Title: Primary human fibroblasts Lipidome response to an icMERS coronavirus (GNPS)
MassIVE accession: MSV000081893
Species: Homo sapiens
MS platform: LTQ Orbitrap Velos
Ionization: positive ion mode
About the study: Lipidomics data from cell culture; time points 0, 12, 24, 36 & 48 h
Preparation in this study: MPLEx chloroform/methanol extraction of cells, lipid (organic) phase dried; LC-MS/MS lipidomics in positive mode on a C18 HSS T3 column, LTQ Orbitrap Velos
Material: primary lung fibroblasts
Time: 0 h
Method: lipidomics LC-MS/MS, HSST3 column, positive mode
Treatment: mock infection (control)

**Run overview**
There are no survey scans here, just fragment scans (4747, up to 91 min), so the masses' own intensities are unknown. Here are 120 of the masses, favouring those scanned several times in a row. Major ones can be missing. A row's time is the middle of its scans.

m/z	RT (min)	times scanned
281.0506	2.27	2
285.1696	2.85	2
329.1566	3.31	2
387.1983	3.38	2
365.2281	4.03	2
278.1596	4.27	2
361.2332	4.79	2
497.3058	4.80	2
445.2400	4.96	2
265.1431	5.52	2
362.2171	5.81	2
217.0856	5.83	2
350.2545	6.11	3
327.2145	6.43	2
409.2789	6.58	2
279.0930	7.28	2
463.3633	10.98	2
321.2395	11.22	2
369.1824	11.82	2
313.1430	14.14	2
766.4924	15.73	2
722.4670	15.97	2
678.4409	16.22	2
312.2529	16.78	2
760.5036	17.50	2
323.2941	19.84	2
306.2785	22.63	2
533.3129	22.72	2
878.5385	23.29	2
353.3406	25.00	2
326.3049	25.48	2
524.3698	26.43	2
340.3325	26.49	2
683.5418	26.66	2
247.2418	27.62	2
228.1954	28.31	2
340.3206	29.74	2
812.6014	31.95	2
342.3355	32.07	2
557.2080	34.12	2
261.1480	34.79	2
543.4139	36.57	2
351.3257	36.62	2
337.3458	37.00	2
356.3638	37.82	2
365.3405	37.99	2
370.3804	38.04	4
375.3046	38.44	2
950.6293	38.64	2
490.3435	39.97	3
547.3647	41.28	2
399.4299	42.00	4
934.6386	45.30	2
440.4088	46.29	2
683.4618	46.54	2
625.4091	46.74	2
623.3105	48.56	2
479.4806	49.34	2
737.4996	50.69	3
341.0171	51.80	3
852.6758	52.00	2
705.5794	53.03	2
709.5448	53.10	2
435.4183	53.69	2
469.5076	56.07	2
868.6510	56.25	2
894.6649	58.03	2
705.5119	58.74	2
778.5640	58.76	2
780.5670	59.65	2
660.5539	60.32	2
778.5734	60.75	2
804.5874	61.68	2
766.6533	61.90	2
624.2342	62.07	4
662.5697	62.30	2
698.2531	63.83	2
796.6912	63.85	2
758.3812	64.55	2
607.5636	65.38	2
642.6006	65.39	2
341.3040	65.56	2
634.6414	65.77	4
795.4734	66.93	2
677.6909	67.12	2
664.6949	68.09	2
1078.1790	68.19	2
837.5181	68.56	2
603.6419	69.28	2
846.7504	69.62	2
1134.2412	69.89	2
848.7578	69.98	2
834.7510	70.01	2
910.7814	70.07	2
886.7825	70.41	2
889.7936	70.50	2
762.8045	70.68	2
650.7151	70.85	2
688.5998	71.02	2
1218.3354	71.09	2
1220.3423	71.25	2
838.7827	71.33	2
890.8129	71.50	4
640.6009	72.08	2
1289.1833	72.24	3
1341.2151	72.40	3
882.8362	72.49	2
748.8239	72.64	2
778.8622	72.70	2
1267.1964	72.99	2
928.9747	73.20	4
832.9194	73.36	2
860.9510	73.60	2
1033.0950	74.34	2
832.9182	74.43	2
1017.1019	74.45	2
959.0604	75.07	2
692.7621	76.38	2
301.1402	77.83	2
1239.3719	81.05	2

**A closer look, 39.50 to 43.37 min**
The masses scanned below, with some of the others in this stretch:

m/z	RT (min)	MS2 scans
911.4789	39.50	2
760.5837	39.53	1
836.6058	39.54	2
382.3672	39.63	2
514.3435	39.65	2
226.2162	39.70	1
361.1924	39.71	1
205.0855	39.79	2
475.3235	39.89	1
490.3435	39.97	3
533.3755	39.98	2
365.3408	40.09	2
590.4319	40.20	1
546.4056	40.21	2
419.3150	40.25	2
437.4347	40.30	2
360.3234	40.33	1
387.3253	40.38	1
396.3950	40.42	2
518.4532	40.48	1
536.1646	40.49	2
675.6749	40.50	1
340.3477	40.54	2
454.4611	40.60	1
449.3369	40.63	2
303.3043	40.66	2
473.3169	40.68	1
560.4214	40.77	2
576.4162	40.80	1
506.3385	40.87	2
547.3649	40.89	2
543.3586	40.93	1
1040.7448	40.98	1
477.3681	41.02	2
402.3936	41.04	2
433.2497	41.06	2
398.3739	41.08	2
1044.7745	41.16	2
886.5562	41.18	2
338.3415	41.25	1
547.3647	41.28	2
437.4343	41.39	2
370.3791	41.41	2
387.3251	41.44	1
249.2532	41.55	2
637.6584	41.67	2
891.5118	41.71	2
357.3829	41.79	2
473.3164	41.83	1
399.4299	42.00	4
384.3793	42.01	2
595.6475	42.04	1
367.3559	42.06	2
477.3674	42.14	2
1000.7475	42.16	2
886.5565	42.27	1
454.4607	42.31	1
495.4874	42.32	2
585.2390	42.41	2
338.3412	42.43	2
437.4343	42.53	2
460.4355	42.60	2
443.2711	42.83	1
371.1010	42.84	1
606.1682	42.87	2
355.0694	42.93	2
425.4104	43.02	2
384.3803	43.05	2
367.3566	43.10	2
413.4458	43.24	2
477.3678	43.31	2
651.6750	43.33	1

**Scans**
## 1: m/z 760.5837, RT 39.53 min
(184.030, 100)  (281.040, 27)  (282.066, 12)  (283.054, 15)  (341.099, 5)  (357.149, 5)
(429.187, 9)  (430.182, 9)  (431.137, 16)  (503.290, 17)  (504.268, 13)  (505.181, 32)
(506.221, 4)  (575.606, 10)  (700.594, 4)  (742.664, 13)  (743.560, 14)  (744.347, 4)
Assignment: Best ion formula, uncertain: C42H83NO8P+. Estimated probability 0.82.
Assigned peaks:
- 743.560 C42H80O8P+ (loss of NH3)

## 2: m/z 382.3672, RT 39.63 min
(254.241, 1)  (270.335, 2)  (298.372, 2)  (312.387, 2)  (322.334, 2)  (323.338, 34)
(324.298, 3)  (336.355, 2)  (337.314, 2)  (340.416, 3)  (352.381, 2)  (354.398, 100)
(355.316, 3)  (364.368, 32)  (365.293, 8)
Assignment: Best ion formula, uncertain: C24H48NO2+. Much of the strong signal is not assigned to this ion.

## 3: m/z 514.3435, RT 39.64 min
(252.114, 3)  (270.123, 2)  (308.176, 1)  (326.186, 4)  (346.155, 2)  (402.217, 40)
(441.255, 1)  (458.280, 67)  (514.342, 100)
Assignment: Losses from the precursor: C4H8 to 458.280. Ranked ion formulas (unconfirmed): C31H49NO3P+, score 0.13.

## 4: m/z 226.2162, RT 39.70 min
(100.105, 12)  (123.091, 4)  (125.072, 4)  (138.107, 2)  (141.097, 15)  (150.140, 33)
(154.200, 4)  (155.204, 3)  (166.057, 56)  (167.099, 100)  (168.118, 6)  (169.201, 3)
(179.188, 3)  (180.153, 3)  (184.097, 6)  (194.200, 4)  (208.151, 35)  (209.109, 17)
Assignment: Best ion formula, uncertain: C14H28NO+. This scan alone may not settle the call. Much of the strong signal is not assigned to this ion.

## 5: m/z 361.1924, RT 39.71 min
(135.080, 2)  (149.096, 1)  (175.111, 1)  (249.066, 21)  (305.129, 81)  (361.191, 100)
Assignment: Likely formula C21H29O3P ([M+H]+, ion C21H30O3P+). Estimated probability 0.70. Class: Benzene and substituted derivatives.
Assigned peaks:
- 249.066 C13H14O3P+
- 305.129 C17H22O3P+ (loss of C4H8)
- 361.191 C21H30O3P+ (precursor)
Ranked candidates for C21H29O3P [M+H]+:
- CC(C)(C)c1ccc(OP(C)(=O)Oc2ccc(C(C)(C)C)cc2)cc1 (20%)
- CC(C)(C)c1ccccc1OP(C)(=O)Oc1ccccc1C(C)(C)C (in silico) (4%)
- other (76%)

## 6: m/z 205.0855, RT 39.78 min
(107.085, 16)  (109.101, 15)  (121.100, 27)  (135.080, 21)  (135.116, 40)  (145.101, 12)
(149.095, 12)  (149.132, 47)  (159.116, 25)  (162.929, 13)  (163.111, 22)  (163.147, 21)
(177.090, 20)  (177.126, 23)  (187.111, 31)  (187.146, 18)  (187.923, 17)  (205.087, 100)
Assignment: Composition C12H13O3+; not identified further. This scan alone may not settle the call.

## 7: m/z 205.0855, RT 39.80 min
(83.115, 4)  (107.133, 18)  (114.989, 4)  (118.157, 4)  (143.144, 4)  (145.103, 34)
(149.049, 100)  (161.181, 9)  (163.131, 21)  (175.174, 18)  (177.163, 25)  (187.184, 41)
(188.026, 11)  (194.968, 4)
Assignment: Composition C12H13O3+; not identified further. This scan alone may not settle the call. Much of the strong signal is not assigned to this ion.

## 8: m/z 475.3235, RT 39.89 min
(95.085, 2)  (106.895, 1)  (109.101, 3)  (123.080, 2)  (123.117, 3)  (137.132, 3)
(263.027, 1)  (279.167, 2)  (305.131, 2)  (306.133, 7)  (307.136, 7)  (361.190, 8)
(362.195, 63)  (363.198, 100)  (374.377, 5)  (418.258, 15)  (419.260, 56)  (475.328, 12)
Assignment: Losses from the precursor: C4H8 to 419.260. Ranked ion formulas (unconfirmed): C25H47O8+, score 0.25.

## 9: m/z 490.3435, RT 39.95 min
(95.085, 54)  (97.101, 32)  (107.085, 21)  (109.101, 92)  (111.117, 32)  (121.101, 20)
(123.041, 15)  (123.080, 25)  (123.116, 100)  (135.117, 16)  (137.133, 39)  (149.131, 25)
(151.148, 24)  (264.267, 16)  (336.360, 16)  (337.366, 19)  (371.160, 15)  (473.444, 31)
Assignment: By mass alone: 151.148 C11H19+, 137.133 C10H17+, 135.117 C10H15+, 123.116 C9H15+, 121.101 C9H13+, 111.117 C8H15+, 109.101 C8H13+, 107.085 C8H11+, 97.101 C7H13+, 95.085 C7H11+.

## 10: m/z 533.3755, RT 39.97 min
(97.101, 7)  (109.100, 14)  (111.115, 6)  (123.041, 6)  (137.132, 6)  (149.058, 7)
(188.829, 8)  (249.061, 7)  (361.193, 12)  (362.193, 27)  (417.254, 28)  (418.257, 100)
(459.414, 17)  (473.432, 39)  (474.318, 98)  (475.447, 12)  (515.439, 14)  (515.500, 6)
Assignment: By mass alone: 137.132 C10H17+, 111.115 C8H15+, 109.100 C8H13+, 97.101 C7H13+.

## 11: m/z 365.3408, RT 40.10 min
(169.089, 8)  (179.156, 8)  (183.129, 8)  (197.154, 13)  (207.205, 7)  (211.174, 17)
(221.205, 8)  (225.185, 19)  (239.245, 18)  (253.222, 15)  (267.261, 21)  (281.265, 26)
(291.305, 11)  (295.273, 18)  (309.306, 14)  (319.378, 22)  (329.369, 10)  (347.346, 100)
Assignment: Composition C24H45O2+; not identified further. This scan alone may not settle the call. Much of the strong signal is not assigned to this ion.

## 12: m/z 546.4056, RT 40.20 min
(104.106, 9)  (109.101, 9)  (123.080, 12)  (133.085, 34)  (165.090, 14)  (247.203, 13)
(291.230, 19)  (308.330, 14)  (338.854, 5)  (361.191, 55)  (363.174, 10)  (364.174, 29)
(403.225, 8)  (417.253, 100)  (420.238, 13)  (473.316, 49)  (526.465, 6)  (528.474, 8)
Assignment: By mass alone: 109.101 C8H13+, 104.106 C5H14NO+.

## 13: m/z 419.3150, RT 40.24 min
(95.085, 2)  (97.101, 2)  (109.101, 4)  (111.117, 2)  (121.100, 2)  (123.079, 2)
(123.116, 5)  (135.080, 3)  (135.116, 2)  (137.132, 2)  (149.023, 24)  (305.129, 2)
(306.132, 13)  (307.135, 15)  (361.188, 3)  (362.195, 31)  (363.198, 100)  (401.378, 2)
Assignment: Likely formula C26H42O4 ([M+H]+, ion C26H43O4+). Much of the strong signal is not assigned to this ion.

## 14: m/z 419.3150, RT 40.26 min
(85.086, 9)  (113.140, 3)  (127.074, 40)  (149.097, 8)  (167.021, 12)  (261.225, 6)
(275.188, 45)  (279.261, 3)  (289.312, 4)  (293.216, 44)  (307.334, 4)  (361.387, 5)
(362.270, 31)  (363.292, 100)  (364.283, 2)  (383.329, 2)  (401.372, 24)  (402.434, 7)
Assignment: Best ion formula, uncertain: C26H43O4+.

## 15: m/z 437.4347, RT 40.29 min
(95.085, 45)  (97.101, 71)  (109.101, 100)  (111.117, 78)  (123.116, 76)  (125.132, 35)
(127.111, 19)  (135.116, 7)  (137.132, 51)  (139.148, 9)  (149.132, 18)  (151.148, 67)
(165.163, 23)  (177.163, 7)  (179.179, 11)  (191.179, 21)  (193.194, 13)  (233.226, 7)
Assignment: Likely formula C29H56O2 ([M+H]+, ion C29H57O2+). Estimated probability 0.86.
Assigned peaks:
- 95.085 C7H11+
- 97.101 C7H13+
- 109.101 C8H13+
- 111.117 C8H15+
- 123.116 C9H15+
- 125.132 C9H17+
- 127.111 C8H15O+
- 135.116 C10H15+
- 137.132 C10H17+
- 139.148 C10H19+
- 149.132 C11H17+
- 151.148 C11H19+
- 165.163 C12H21+
- 177.163 C13H21+
- 179.179 C13H23+
- 191.179 C14H23+
- 193.194 C14H25+
- 233.226 C17H29+

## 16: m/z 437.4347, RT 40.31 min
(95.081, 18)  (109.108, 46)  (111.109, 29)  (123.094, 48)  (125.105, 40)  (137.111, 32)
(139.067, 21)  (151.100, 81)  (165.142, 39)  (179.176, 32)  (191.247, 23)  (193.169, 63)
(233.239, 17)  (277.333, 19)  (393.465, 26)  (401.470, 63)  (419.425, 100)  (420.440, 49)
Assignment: Best ion formula, uncertain: C29H57O2+. Much of the strong signal is not assigned to this ion.

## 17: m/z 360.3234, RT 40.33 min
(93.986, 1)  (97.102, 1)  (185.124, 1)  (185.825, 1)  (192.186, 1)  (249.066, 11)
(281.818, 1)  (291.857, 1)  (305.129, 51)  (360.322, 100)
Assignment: Composition C22H43NNaO+; not identified further. Another ion of the same compound would help confirm this.

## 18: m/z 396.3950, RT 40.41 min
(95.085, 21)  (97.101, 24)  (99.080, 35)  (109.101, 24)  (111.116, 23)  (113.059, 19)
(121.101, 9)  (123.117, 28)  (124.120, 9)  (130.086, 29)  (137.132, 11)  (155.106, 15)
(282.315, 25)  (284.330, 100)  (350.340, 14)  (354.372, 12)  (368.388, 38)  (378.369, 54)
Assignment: By mass alone: 137.132 C10H17+, 123.117 C9H15+, 121.101 C9H13+, 111.116 C8H15+, 109.101 C8H13+, 97.101 C7H13+, 95.085 C7H11+.

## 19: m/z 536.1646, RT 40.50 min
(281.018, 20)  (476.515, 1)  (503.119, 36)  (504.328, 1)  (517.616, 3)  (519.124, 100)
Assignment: Reads as siloxane background ion. This scan alone may not settle the call. Estimated probability 0.93.

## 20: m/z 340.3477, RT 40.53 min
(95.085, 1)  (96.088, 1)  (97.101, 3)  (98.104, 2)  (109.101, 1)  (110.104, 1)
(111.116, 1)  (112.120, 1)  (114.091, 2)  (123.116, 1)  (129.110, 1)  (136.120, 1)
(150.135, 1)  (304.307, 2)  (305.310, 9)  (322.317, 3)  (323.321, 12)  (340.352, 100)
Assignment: Losses from the precursor: NH3 to 323.321, H2O + NH3 to 305.310. By mass alone: 123.116 C9H15+, 111.116 C8H15+, 109.101 C8H13+, 97.101 C7H13+, 95.085 C7H11+.

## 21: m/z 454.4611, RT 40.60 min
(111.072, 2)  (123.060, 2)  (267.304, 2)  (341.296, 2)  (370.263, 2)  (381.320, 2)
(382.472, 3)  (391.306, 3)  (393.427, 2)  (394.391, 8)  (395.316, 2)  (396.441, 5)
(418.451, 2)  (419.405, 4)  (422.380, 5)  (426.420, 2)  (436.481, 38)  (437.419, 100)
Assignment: Composition C29H60NO2+; not identified further. This scan alone may not settle the call.

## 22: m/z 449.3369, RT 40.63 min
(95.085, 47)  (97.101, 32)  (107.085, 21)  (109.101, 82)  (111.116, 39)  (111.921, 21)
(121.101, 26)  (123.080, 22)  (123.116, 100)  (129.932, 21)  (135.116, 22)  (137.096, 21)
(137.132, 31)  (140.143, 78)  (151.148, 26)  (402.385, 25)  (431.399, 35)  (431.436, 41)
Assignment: By mass alone: 151.148 C11H19+, 140.143 C9H18N+, 137.132 C10H17+, 135.116 C10H15+, 123.116 C9H15+, 121.101 C9H13+, 111.116 C8H15+, 109.101 C8H13+, 107.085 C8H11+, 97.101 C7H13+, 95.085 C7H11+. Ranked ion formulas (unconfirmed): C26H45N2O4+, score 0.23.

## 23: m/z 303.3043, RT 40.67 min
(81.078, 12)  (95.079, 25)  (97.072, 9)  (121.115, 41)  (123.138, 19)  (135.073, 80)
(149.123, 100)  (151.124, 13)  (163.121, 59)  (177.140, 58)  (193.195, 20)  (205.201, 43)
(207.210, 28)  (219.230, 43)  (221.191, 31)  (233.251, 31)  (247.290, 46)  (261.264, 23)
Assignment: Composition C22H39+; not identified further. This scan alone may not settle the call. Much of the strong signal is not assigned to this ion.

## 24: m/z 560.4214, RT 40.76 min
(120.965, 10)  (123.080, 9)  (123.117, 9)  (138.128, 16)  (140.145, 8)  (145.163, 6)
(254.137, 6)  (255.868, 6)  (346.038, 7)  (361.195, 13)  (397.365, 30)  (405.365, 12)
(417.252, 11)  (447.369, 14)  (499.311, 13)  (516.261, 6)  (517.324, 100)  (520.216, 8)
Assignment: By mass alone: 138.128 C9H16N+, 123.117 C9H15+.

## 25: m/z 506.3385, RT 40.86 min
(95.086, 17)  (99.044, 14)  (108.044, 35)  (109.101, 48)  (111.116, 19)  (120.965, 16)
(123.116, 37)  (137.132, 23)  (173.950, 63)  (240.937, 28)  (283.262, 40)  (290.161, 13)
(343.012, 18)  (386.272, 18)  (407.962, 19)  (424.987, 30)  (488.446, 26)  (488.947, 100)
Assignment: By mass alone: 137.132 C10H17+, 123.116 C9H15+, 111.116 C8H15+, 109.101 C8H13+, 95.086 C7H11+.

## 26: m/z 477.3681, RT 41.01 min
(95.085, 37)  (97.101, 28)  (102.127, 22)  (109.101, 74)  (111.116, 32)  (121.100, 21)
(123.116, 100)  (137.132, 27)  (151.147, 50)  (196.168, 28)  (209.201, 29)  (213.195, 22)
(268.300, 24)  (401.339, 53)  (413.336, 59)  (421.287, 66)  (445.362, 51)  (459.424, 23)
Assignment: By mass alone: 151.147 C11H19+, 137.132 C10H17+, 123.116 C9H15+, 111.116 C8H15+, 109.101 C8H13+, 102.127 C6H16N+, 97.101 C7H13+, 95.085 C7H11+.

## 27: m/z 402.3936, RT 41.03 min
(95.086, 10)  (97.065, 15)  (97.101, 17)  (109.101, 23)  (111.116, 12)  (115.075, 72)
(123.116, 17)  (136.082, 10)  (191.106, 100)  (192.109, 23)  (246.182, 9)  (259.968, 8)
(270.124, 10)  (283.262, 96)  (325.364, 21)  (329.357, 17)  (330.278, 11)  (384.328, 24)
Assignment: By mass alone: 111.116 C8H15+, 109.101 C8H13+, 97.101 C7H13+, 95.086 C7H11+. Ranked ion formulas (unconfirmed): C24H52NO3+, score 0.20.

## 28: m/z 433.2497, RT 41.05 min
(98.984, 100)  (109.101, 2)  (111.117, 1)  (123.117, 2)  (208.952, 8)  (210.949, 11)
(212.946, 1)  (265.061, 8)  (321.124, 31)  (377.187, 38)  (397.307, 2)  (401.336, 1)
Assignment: Losses from the precursor: C4H8 to 377.187. Ranked ion formulas (unconfirmed): C25H38O4P+, score 0.16.

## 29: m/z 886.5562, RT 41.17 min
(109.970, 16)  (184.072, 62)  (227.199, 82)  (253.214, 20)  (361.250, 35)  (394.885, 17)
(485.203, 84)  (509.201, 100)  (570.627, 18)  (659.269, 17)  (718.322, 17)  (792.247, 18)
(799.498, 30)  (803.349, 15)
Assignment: Best ion formula, uncertain: C50H81NO10P+. Another ion of the same compound would help confirm this. Estimated probability 0.55.
Assigned peaks:
- 184.072 C5H15NO4P+
- 227.199 C14H27O2+
- 253.214 C16H29O2+

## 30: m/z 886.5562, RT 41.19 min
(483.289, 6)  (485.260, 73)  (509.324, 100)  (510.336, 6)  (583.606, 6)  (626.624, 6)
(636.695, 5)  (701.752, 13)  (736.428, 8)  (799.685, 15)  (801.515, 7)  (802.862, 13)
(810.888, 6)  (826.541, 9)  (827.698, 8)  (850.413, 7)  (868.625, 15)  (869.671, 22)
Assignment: Best ion formula, uncertain: C50H81NO10P+.
Assigned peaks:
- 510.336 C28H49NO5P+

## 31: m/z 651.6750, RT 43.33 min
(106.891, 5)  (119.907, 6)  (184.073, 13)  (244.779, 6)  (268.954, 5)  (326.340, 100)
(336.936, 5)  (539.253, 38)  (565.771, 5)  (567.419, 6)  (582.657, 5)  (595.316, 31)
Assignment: Best ion formula, uncertain: C42H87N2O2+. Estimated probability 0.70.
Assigned peaks:
- 326.340 C21H44NO+

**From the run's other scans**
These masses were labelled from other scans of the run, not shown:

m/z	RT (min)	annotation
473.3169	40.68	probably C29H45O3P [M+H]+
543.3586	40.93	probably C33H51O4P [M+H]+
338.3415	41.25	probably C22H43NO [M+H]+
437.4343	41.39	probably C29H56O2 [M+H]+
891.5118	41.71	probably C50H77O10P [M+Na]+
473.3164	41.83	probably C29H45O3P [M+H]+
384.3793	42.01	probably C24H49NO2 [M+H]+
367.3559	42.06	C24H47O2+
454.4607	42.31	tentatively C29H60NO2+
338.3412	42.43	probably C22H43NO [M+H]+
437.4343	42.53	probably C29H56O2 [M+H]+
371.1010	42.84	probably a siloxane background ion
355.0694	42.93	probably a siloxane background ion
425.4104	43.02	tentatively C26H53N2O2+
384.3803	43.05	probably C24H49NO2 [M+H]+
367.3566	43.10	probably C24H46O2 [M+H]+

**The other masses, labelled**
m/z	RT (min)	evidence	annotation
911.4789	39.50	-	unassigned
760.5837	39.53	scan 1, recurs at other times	tentatively C42H83NO8P+ (perhaps background, or a peak's tail)
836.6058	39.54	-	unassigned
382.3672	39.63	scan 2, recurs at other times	tentatively C24H48NO2+ (the spectrum may be mixed) (perhaps background, or a peak's tail)
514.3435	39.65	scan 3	unassigned
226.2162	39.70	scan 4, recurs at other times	tentatively C14H28NO+ (the spectrum may be mixed) (perhaps background, or a peak's tail)
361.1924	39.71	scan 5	probably C21H29O3P [M+H]+
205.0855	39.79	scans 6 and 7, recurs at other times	probably C12H13O3+ (perhaps background, or a peak's tail)
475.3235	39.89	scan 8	unassigned
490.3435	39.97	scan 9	unassigned
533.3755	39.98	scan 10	unassigned
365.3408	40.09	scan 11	probably C24H45O2+ (the spectrum may be mixed)
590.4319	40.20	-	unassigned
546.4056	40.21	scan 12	unassigned
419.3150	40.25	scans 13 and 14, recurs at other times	probably C26H42O4 [M+H]+ (the spectrum may be mixed) (perhaps background, or a peak's tail)
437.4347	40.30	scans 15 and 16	probably C29H56O2 [M+H]+
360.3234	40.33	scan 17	probably C22H43NNaO+
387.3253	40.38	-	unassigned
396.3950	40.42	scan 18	unassigned
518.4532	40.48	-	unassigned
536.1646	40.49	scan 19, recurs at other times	probably a siloxane background ion (perhaps background, or a peak's tail)
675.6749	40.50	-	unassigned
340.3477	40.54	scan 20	unassigned
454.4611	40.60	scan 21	probably C29H60NO2+
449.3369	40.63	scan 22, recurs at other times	unassigned (perhaps background, or a peak's tail)
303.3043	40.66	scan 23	probably C22H39+ (the spectrum may be mixed)
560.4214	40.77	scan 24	unassigned
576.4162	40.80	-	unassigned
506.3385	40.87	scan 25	unassigned
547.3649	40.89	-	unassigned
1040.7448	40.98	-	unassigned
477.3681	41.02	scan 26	unassigned
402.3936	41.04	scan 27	unassigned
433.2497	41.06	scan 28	unassigned
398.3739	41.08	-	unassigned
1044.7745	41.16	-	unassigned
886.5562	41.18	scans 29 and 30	tentatively C50H81NO10P+
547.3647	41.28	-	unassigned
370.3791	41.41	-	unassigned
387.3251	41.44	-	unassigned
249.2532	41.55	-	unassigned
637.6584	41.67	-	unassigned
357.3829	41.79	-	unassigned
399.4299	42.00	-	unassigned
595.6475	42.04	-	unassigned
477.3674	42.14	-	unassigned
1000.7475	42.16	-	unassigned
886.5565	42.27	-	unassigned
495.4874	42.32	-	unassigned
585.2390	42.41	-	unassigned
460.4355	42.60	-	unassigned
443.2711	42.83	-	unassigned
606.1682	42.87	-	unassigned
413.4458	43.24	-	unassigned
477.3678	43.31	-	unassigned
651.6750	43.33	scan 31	tentatively C42H87N2O2+